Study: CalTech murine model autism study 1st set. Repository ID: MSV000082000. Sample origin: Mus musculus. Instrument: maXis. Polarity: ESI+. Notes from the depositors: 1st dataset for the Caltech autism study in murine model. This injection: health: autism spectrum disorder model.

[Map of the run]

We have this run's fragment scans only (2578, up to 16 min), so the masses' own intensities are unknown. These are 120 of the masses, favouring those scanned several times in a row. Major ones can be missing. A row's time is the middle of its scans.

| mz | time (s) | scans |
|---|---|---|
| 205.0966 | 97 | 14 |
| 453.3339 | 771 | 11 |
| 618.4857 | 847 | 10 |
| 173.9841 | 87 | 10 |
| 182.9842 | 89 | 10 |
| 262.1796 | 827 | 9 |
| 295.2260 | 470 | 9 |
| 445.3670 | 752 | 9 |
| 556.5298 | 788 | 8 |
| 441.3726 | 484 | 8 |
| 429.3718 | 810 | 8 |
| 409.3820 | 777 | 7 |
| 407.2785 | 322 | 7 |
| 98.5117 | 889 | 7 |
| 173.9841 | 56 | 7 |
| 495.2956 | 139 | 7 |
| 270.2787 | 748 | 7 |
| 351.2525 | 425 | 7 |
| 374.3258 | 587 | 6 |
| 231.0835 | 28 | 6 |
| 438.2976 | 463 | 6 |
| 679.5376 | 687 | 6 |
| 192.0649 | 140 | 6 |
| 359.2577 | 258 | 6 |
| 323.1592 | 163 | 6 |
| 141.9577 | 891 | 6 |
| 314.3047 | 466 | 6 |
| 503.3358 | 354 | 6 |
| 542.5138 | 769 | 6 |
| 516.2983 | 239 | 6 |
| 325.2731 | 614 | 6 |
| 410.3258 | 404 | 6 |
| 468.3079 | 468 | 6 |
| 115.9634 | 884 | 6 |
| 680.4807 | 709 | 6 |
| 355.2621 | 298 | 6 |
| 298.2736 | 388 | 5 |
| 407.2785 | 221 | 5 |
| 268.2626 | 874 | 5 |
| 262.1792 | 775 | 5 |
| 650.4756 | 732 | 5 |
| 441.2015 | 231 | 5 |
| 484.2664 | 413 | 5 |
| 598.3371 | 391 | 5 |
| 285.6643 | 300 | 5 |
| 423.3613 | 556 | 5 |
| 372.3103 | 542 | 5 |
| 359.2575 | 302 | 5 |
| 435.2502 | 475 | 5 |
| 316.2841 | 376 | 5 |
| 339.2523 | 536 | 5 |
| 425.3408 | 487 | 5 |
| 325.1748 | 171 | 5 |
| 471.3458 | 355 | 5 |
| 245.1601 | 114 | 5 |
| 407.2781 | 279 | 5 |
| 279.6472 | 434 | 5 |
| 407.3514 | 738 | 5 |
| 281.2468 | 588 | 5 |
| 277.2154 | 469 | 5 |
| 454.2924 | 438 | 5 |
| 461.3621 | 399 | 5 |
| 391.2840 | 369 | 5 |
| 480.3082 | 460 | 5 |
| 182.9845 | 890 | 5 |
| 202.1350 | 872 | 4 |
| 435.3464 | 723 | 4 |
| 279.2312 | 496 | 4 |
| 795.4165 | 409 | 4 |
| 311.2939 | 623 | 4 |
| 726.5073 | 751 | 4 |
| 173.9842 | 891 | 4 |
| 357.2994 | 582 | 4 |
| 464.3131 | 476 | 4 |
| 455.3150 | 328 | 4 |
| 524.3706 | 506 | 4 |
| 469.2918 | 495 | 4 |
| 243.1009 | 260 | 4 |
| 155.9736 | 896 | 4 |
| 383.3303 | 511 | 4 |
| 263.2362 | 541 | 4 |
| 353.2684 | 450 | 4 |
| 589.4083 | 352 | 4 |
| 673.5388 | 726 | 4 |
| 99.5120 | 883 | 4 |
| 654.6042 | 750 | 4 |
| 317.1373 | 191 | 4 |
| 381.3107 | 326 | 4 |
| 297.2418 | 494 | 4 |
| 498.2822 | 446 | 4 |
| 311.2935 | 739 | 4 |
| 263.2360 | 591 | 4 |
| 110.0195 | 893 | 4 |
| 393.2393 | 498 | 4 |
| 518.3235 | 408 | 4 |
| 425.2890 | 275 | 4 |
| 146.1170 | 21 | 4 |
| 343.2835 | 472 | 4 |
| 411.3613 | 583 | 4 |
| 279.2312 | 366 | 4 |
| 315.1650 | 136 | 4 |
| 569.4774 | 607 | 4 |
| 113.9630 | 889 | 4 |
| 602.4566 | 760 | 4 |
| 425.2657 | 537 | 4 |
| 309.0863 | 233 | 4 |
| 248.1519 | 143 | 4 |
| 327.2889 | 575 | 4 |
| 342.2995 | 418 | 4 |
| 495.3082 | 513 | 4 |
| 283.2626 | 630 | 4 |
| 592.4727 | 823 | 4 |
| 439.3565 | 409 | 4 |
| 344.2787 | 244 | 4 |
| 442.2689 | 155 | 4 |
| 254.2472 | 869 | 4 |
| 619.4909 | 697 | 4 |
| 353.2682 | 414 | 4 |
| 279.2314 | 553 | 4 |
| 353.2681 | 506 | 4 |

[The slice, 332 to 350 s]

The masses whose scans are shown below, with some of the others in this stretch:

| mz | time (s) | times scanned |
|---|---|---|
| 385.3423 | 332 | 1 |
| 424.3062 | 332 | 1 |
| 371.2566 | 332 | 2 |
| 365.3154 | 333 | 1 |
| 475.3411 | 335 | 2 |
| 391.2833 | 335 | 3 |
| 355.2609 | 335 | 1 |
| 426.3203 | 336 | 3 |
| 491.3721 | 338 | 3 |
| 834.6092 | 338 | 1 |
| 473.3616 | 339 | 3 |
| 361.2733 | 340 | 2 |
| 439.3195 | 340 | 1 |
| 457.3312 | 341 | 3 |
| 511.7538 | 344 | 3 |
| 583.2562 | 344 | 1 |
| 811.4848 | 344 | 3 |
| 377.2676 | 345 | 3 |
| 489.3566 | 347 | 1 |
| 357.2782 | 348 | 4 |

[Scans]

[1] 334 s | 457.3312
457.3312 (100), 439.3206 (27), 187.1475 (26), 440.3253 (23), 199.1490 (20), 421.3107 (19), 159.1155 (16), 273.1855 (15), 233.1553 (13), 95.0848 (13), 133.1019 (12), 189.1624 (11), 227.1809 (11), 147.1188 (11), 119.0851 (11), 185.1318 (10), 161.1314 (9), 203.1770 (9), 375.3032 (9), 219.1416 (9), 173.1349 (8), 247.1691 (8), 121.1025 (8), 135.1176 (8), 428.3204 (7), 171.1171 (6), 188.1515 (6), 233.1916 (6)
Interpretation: The ion is C29H45O4+.

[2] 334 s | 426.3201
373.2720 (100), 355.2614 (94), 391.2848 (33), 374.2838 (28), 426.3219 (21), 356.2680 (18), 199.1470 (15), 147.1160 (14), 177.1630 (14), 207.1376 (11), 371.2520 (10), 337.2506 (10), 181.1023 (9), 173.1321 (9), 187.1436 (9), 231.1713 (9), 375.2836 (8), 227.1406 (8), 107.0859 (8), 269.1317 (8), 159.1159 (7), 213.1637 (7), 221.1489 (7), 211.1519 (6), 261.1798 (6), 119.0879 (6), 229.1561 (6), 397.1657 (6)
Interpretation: [M+NH4]+ of C24H40O5; probably cholic acid, CC(CCC(=O)O)C1CCC2C3C(O)CC4CC(O)CCC4(C)C3CC(O)C12C or a near isomer. Class: Steroids and steroid derivatives.
Peak formulas, by exact mass:
  426.3219 C24H44NO5+ (precursor)
  373.2720 C24H37O3+ (loss of 2 H2O + NH3)
  355.2614 C24H35O2+
  337.2506 C24H33O+
  213.1637 C16H21+
  207.1376 C13H19O2+
  199.1470 C15H19+
  177.1630 C13H21+
  173.1321 C13H17+
  159.1159 C12H15+
  147.1160 C11H15+
  107.0859 C8H11+
Ranked candidates for C24H40O5 [M+NH4]+:
  cholic acid, CC(CCC(=O)O)C1CCC2C3C(O)CC4CC(O)CCC4(C)C3CC(O)C12C, p=35%
  Muricholic acid, CC(CCC(=O)O)C1CCC2C3C(O)C(O)C4CC(O)CCC4(C)C3CCC12C, p=16%
  1,3,12-Trihydroxycholan-24-oic acid, CC(CCC(=O)O)C1CCC2C3CCC4CC(O)CC(O)C4(C)C3CC(O)C12C, p=5%
  avicholic acid, CC(CCC(=O)O)C1C(O)CC2C3C(O)CC4CC(O)CCC4(C)C3CCC21C, p=4%
  6a,12a-Dihydroxylithocholic acid, CC(CCC(=O)O)C1CCC2C3CC(O)C4CC(O)CCC4(C)C3CC(O)C12C, p=4%
  not listed, p=36%

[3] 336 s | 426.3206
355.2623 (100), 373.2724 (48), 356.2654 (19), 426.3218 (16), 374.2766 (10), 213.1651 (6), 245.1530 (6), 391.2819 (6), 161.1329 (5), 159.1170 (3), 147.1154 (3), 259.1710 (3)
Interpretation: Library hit: cholic acid; C24H40O5; [M+NH4]+; CC(CCC(=O)O)C1CCC2C3C(O)CC4CC(O)CCC4(C)C3CC(O)C12C.
Peak formulas, by exact mass:
  426.3218 C24H44NO5+ (precursor)
  391.2819 C24H39O4+ (loss of H2O + NH3)
  373.2724 C24H37O3+ (loss of 2 H2O + NH3)
  355.2623 C24H35O2+
  159.1170 C12H15+
  147.1154 C11H15+

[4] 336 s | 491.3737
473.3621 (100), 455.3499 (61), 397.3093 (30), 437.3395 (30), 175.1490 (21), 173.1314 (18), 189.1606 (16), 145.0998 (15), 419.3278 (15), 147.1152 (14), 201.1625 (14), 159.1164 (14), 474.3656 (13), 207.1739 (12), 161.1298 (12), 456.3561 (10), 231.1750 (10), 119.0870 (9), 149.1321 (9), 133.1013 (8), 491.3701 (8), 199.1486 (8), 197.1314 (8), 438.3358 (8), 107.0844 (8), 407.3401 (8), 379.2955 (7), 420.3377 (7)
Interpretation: Likely formula C30H50O5 ([M+H]+, ion C30H51O5+).
Peak formulas, by exact mass:
  491.3701 C30H51O5+ (precursor)
  473.3621 C30H49O4+ (loss of H2O)
  455.3499 C30H47O3+ (loss of 2 H2O)
  437.3395 C30H45O2+ (loss of 3 H2O)
  419.3278 C30H43O+
  397.3093 C27H41O2+
  207.1739 C14H23O+
  201.1625 C15H21+
  197.1314 C15H17+
  173.1314 C13H17+
  159.1164 C12H15+
  149.1321 C11H17+
  145.0998 C11H13+
  133.1013 C10H13+
  107.0844 C8H11+

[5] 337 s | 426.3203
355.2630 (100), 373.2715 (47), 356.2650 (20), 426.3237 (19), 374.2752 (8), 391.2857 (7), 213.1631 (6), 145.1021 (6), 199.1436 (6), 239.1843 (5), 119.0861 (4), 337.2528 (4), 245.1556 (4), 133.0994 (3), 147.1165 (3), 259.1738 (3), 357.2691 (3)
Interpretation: Likely formula C24H40O5 ([M+NH4]+, ion C24H44NO5+). Class: Steroids and steroid derivatives. A better scan would help confirm this.
Peak formulas, by exact mass:
  426.3237 C24H44NO5+ (precursor)
  373.2715 C24H37O3+ (loss of 2 H2O + NH3)
  355.2630 C24H35O2+
  213.1631 C16H21+
Ranked candidates for C24H40O5 [M+NH4]+:
  cholic acid, CC(CCC(=O)O)C1CCC2C3C(O)CC4CC(O)CCC4(C)C3CC(O)C12C, p=23%
  1,3,12-Trihydroxycholan-24-oic acid, CC(CCC(=O)O)C1CCC2C3CCC4CC(O)CC(O)C4(C)C3CC(O)C12C, p=6%
  CC(CCC(=O)O)C1CC(O)C2C3CCC4CC(O)CCC4(C)C3C(O)CC12C, p=5%
  1beta,3alpha,7alpha-Trihydroxy-5beta-cholan-24-oic Acid, CC(CCC(=O)O)C1CCC2C3C(O)CC4CC(O)CC(O)C4(C)C3CCC12C, p=4%
  not listed, p=62%

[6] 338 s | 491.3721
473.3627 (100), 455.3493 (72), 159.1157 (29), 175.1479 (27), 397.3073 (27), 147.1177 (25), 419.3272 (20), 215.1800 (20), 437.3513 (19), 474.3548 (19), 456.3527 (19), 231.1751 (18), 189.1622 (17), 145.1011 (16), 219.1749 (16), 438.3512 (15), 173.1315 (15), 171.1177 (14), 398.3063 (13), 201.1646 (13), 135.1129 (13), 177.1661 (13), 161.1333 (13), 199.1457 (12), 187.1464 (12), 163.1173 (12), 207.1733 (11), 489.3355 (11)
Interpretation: The ion is C30H51O5+.

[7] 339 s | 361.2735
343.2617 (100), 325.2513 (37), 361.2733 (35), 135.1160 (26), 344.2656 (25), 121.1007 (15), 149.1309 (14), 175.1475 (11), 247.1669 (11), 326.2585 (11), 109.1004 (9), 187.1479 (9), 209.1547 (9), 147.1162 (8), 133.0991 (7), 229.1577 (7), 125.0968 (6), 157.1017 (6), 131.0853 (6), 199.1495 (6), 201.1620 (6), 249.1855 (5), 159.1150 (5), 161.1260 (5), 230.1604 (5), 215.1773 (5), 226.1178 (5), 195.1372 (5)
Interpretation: The ion is C23H37O3+. Class: Steroids and steroid derivatives.
Peak formulas, by exact mass:
  361.2733 C23H37O3+ (precursor)
  343.2617 C23H35O2+ (loss of H2O)
  326.2585 C23H34O+•
  325.2513 C23H33O+ (loss of 2 H2O)
  229.1577 C16H21O+
  201.1620 C15H21+
  195.1372 C12H19O2+
  187.1479 C14H19+
  175.1475 C13H19+
  149.1309 C11H17+
  147.1162 C11H15+
  135.1160 C10H15+
  131.0853 C10H11+
  121.1007 C9H13+
  109.1004 C8H13+
Ranked candidates for C23H36O3 [M+H]+:
  CC(CC(=O)O)C1CCC2C3CC=C4CC(O)CCC4(C)C3CCC12C, p=5%
  CC12CCC3C(C(=O)CC4CCCCC43C)C1CCC2CCCC(=O)O, p=4%
  CC(CCC(=O)O)C1CCC2C3CC=C4CC(O)CCC4C3CCC12C, p=4%
  not listed, p=87%

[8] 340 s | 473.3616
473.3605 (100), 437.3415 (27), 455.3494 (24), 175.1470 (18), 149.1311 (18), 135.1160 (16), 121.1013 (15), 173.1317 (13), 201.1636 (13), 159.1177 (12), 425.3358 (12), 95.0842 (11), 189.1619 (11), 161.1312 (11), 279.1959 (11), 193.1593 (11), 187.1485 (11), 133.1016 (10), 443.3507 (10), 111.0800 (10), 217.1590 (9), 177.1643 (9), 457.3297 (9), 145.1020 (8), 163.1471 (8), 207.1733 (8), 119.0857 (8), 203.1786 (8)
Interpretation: Comes out with scan 4, and the two masses fit one molecule, C30H50O5, as [M+H]+ there and [M+H-H2O]+ here. So this ion is probably C30H49O4+.
Peak formulas, by exact mass:
  473.3605 C30H49O4+ (precursor)
  457.3297 C29H45O4+ (loss of CH4)
  455.3494 C30H47O3+ (loss of H2O)
  443.3507 C29H47O3+ (loss of CH2O)
  207.1733 C14H23O+
  203.1786 C15H23+
  201.1636 C15H21+
  175.1470 C13H19+
  173.1317 C13H17+
  163.1471 C12H19+
  161.1312 C12H17+
  149.1311 C11H17+
  135.1160 C10H15+
  133.1016 C10H13+
  121.1013 C9H13+
  119.0857 C9H11+
  111.0800 C7H11O+
  95.0842 C7H11+
Ranked candidates for C30H48O4 [M+H]+:
  Triptotriterpenic acid A, CC1(C(=O)O)CC(O)C2(C)CCC3(C)C(=CCC4C5(C)CCC(O)C(C)(C)C5CCC43C)C2C1, p=13%
  not listed, p=87%

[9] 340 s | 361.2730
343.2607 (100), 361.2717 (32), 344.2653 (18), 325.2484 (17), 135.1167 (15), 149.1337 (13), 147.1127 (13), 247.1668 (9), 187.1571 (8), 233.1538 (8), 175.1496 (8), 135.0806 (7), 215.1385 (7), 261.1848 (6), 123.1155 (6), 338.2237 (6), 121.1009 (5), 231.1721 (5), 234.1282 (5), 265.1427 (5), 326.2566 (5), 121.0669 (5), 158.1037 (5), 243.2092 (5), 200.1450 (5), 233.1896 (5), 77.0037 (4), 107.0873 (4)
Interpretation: The ion is C23H37O3+.
Peak formulas, by exact mass:
  361.2717 C23H37O3+ (precursor)
  343.2607 C23H35O2+ (loss of H2O)
  261.1848 C17H25O2+
  243.2092 C18H27+
  233.1896 C16H25O+
  135.1167 C10H15+
  135.0806 C9H11O+
  123.1155 C9H15+
  121.1009 C9H13+
Ranked candidates for C23H36O3 [M+H]+:
  CC(CO)C1CCC2C3CCC4C=C(C(=O)O)CCC4(C)C3CCC12C, p=14%
  CC(CC(=O)O)C1CCC2C3CCC4CC(=O)CCC4(C)C3CCC12C, p=7%
  CC(CC(=O)O)C1CCC2C3CC=C4CC(O)CCC4(C)C3CCC12C, p=4%
  not listed, p=75%

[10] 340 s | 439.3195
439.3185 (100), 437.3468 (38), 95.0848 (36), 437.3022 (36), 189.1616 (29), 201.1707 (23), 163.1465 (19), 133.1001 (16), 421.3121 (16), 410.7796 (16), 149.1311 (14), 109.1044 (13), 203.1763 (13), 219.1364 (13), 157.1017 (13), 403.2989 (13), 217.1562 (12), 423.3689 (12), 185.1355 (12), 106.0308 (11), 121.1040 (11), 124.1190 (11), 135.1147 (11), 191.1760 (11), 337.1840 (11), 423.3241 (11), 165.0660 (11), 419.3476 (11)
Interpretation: The ion is C29H43O3+.

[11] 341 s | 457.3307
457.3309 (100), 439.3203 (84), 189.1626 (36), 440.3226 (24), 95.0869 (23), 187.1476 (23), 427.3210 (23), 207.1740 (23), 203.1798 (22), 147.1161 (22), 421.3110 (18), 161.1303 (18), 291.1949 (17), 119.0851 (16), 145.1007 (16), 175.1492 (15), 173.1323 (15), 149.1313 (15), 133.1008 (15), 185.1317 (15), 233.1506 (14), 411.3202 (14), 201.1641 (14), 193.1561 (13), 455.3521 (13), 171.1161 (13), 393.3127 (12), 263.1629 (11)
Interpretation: The ion is C29H45O4+.
Peak formulas, by exact mass:
  457.3309 C29H45O4+ (precursor)
  439.3203 C29H43O3+ (loss of H2O)
  393.3127 C28H41O+ (loss of CH2O2 + H2O)
  291.1949 C18H27O3+
  263.1629 C16H23O3+
  207.1740 C14H23O+
  189.1626 C14H21+
  187.1476 C14H19+
  185.1317 C14H17+
  173.1323 C13H17+
  171.1161 C13H15+
  149.1313 C11H17+
  147.1161 C11H15+
  145.1007 C11H13+
  133.1008 C10H13+
  119.0851 C9H11+

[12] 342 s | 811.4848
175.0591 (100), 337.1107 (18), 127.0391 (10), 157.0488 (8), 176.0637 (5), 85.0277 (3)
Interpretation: Ion formula probably C43H71O14+.
Peak formulas, by exact mass:
  337.1107 C13H21O10+
  175.0591 C7H11O5+
  157.0488 C7H9O4+
  127.0391 C6H7O3+

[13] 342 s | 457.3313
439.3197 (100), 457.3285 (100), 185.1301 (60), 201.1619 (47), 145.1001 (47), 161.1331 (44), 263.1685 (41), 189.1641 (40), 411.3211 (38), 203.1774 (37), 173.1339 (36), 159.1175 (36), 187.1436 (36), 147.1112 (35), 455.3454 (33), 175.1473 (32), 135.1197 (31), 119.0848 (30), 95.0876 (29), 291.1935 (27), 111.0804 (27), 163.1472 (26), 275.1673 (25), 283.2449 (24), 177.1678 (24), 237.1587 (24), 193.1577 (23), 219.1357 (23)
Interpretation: Ion formula probably C29H45O4+.

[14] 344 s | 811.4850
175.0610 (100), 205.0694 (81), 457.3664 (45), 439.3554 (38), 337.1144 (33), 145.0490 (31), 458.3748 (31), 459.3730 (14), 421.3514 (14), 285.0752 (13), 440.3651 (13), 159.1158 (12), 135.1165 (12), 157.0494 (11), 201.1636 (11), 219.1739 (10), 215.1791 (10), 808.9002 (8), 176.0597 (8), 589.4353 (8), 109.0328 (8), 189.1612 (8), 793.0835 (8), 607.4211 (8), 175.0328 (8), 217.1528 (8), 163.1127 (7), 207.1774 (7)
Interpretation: Likely formula C43H70O14 ([M+H]+, ion C43H71O14+). A better scan would help confirm this.
Peak formulas, by exact mass:
  458.3748 C30H50O3+•
  457.3664 C30H49O3+
  439.3554 C30H47O2+
  421.3514 C23H49O6+
  285.0752 C16H13O5+
  219.1739 C15H23O+
  215.1791 C16H23+
  205.0694 C8H13O6+
  201.1636 C15H21+
  159.1158 C12H15+
  157.0494 C7H9O4+
  145.0490 C6H9O4+
  135.1165 C10H15+

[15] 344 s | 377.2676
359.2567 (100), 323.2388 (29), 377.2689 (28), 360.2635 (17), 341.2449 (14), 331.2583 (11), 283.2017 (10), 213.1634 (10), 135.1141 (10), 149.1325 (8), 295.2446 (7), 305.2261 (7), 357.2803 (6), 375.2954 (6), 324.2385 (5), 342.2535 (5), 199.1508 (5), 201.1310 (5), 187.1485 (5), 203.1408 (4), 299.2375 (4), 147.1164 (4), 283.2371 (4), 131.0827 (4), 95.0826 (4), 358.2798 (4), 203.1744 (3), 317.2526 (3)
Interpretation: Likely formula C23H36O4 ([M+H]+, ion C23H37O4+).
Peak formulas, by exact mass:
  377.2689 C23H37O4+ (precursor)
  360.2635 C23H36O3+•
  359.2567 C23H35O3+ (loss of H2O)
  341.2449 C23H33O2+ (loss of 2 H2O)
  305.2261 C23H29+
  213.1634 C16H21+
  149.1325 C11H17+
  147.1164 C11H15+
Ranked candidates for C23H36O4 [M+H]+:
  CC(CCC(=O)O)C1CCC2C3CCC4CC(O)CCC4(C)C3CC(=O)C12, p=14%
  CC(=O)C1C(CC(=O)O)CC2C3CCC4CC(O)CCC4(C)C3CCC21C, p=13%
  CC(CC(=O)O)C1CCC2C3C(=O)CC4CC(O)CCC4(C)C3CCC12C, p=10%
  CC12CCC3C(C(=O)CC4CC(O)CCC43C)C1CCC2CCCC(=O)O, p=6%
  CC(CC(=O)O)C1CCC2C3CCC4CC(O)CCC4(C)C3CC(=O)C12C, p=4%
  not listed, p=53%

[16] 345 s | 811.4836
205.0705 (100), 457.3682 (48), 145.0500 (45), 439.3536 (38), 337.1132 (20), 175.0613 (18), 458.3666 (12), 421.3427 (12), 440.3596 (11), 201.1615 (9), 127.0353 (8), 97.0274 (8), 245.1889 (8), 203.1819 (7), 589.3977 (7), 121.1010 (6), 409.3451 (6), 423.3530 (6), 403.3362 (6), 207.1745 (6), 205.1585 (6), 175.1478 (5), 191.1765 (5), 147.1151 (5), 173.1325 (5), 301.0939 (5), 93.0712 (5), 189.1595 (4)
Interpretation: The ion is C43H71O14+. A better scan would help confirm this.

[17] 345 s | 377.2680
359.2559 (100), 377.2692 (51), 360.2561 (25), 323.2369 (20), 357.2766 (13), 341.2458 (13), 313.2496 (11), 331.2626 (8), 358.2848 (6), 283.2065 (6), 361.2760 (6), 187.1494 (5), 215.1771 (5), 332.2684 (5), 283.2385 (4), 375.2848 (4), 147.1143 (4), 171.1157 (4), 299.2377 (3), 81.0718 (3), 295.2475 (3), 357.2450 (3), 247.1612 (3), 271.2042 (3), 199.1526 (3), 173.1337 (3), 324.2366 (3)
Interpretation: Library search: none. Ranked ion formulas (unconfirmed): C23H37O4+, score 0.94. If C23H37O4+: peaks explained: 359.2559 C23H35O3+, 341.2458 C23H33O2+, 331.2626 C22H35O2+. Precursor loses H2O to 359.2559, 2 H2O to 341.2458, 3 H2O to 323.2369.

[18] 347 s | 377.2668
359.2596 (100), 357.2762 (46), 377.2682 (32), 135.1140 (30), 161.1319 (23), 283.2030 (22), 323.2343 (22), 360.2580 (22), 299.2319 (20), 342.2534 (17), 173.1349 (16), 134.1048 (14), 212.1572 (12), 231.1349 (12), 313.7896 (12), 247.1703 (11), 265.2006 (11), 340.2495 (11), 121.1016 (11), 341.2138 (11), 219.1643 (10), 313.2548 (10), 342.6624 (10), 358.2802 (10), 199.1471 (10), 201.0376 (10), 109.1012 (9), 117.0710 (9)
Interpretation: The ion is C23H37O4+. A better scan would help confirm this.

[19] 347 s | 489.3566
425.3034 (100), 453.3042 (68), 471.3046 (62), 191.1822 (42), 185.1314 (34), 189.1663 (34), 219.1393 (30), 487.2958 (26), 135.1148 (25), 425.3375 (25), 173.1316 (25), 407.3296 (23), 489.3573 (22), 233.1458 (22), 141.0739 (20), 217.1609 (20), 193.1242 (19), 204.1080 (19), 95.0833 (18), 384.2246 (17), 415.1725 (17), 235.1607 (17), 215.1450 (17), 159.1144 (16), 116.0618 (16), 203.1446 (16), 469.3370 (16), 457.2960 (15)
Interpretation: The ion is C30H49O5+. Some main peaks are unassigned, so the spectrum may be mixed.

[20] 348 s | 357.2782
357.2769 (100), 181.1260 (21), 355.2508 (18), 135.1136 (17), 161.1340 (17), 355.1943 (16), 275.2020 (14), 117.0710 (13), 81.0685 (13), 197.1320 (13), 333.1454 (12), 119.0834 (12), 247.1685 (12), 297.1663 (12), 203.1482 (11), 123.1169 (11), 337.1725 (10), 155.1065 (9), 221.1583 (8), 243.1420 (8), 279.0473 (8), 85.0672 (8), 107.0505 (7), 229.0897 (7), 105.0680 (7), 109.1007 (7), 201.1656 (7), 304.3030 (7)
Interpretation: Ion formula probably C24H37O2+.

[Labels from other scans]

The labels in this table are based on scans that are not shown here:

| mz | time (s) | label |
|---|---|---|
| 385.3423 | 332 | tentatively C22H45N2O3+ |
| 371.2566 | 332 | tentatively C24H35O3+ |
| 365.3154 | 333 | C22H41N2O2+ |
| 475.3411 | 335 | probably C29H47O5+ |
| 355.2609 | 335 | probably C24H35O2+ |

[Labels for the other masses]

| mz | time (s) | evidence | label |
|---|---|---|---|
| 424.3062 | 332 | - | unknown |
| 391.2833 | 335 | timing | probably [M+H-H2O]+ of the molecule that gives 426.3203 (likely cholic acid or an isomer) |
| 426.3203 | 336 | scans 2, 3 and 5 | likely cholic acid or an isomer, C24H40O5 [M+NH4]+ |
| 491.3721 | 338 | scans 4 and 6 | probably C30H50O5 [M+H]+ |
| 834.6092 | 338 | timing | probably [2M+NH4]+ of the molecule that gives 426.3203 (likely cholic acid or an isomer) |
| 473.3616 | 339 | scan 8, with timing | probably [M+H-H2O]+ of the molecule that gives 491.3721 (C30H50O5) |
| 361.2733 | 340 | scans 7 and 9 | C23H37O3+ |
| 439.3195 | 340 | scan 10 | probably C29H43O3+ |
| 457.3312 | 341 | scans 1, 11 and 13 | probably C29H45O4+ |
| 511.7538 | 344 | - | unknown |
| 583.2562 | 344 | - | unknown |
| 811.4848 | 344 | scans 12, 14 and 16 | probably C43H70O14 [M+H]+ |
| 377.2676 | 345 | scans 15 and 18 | probably C23H36O4 [M+H]+ |
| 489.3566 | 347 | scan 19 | probably C30H49O5+ (the spectrum may be mixed) |
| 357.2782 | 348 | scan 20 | tentatively C24H37O2+ |

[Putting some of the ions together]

- At 336 s, 3 masses probably come from one molecule, likely cholic acid or an isomer (C24H40O5): 426.3203 [M+NH4]+, 391.2833 [M+H-H2O]+ and 834.6092 [2M+NH4]+.
- At 338 s, 2 masses probably come from one molecule, C30H50O5: 491.3721 [M+H]+ and 473.3616 [M+H-H2O]+.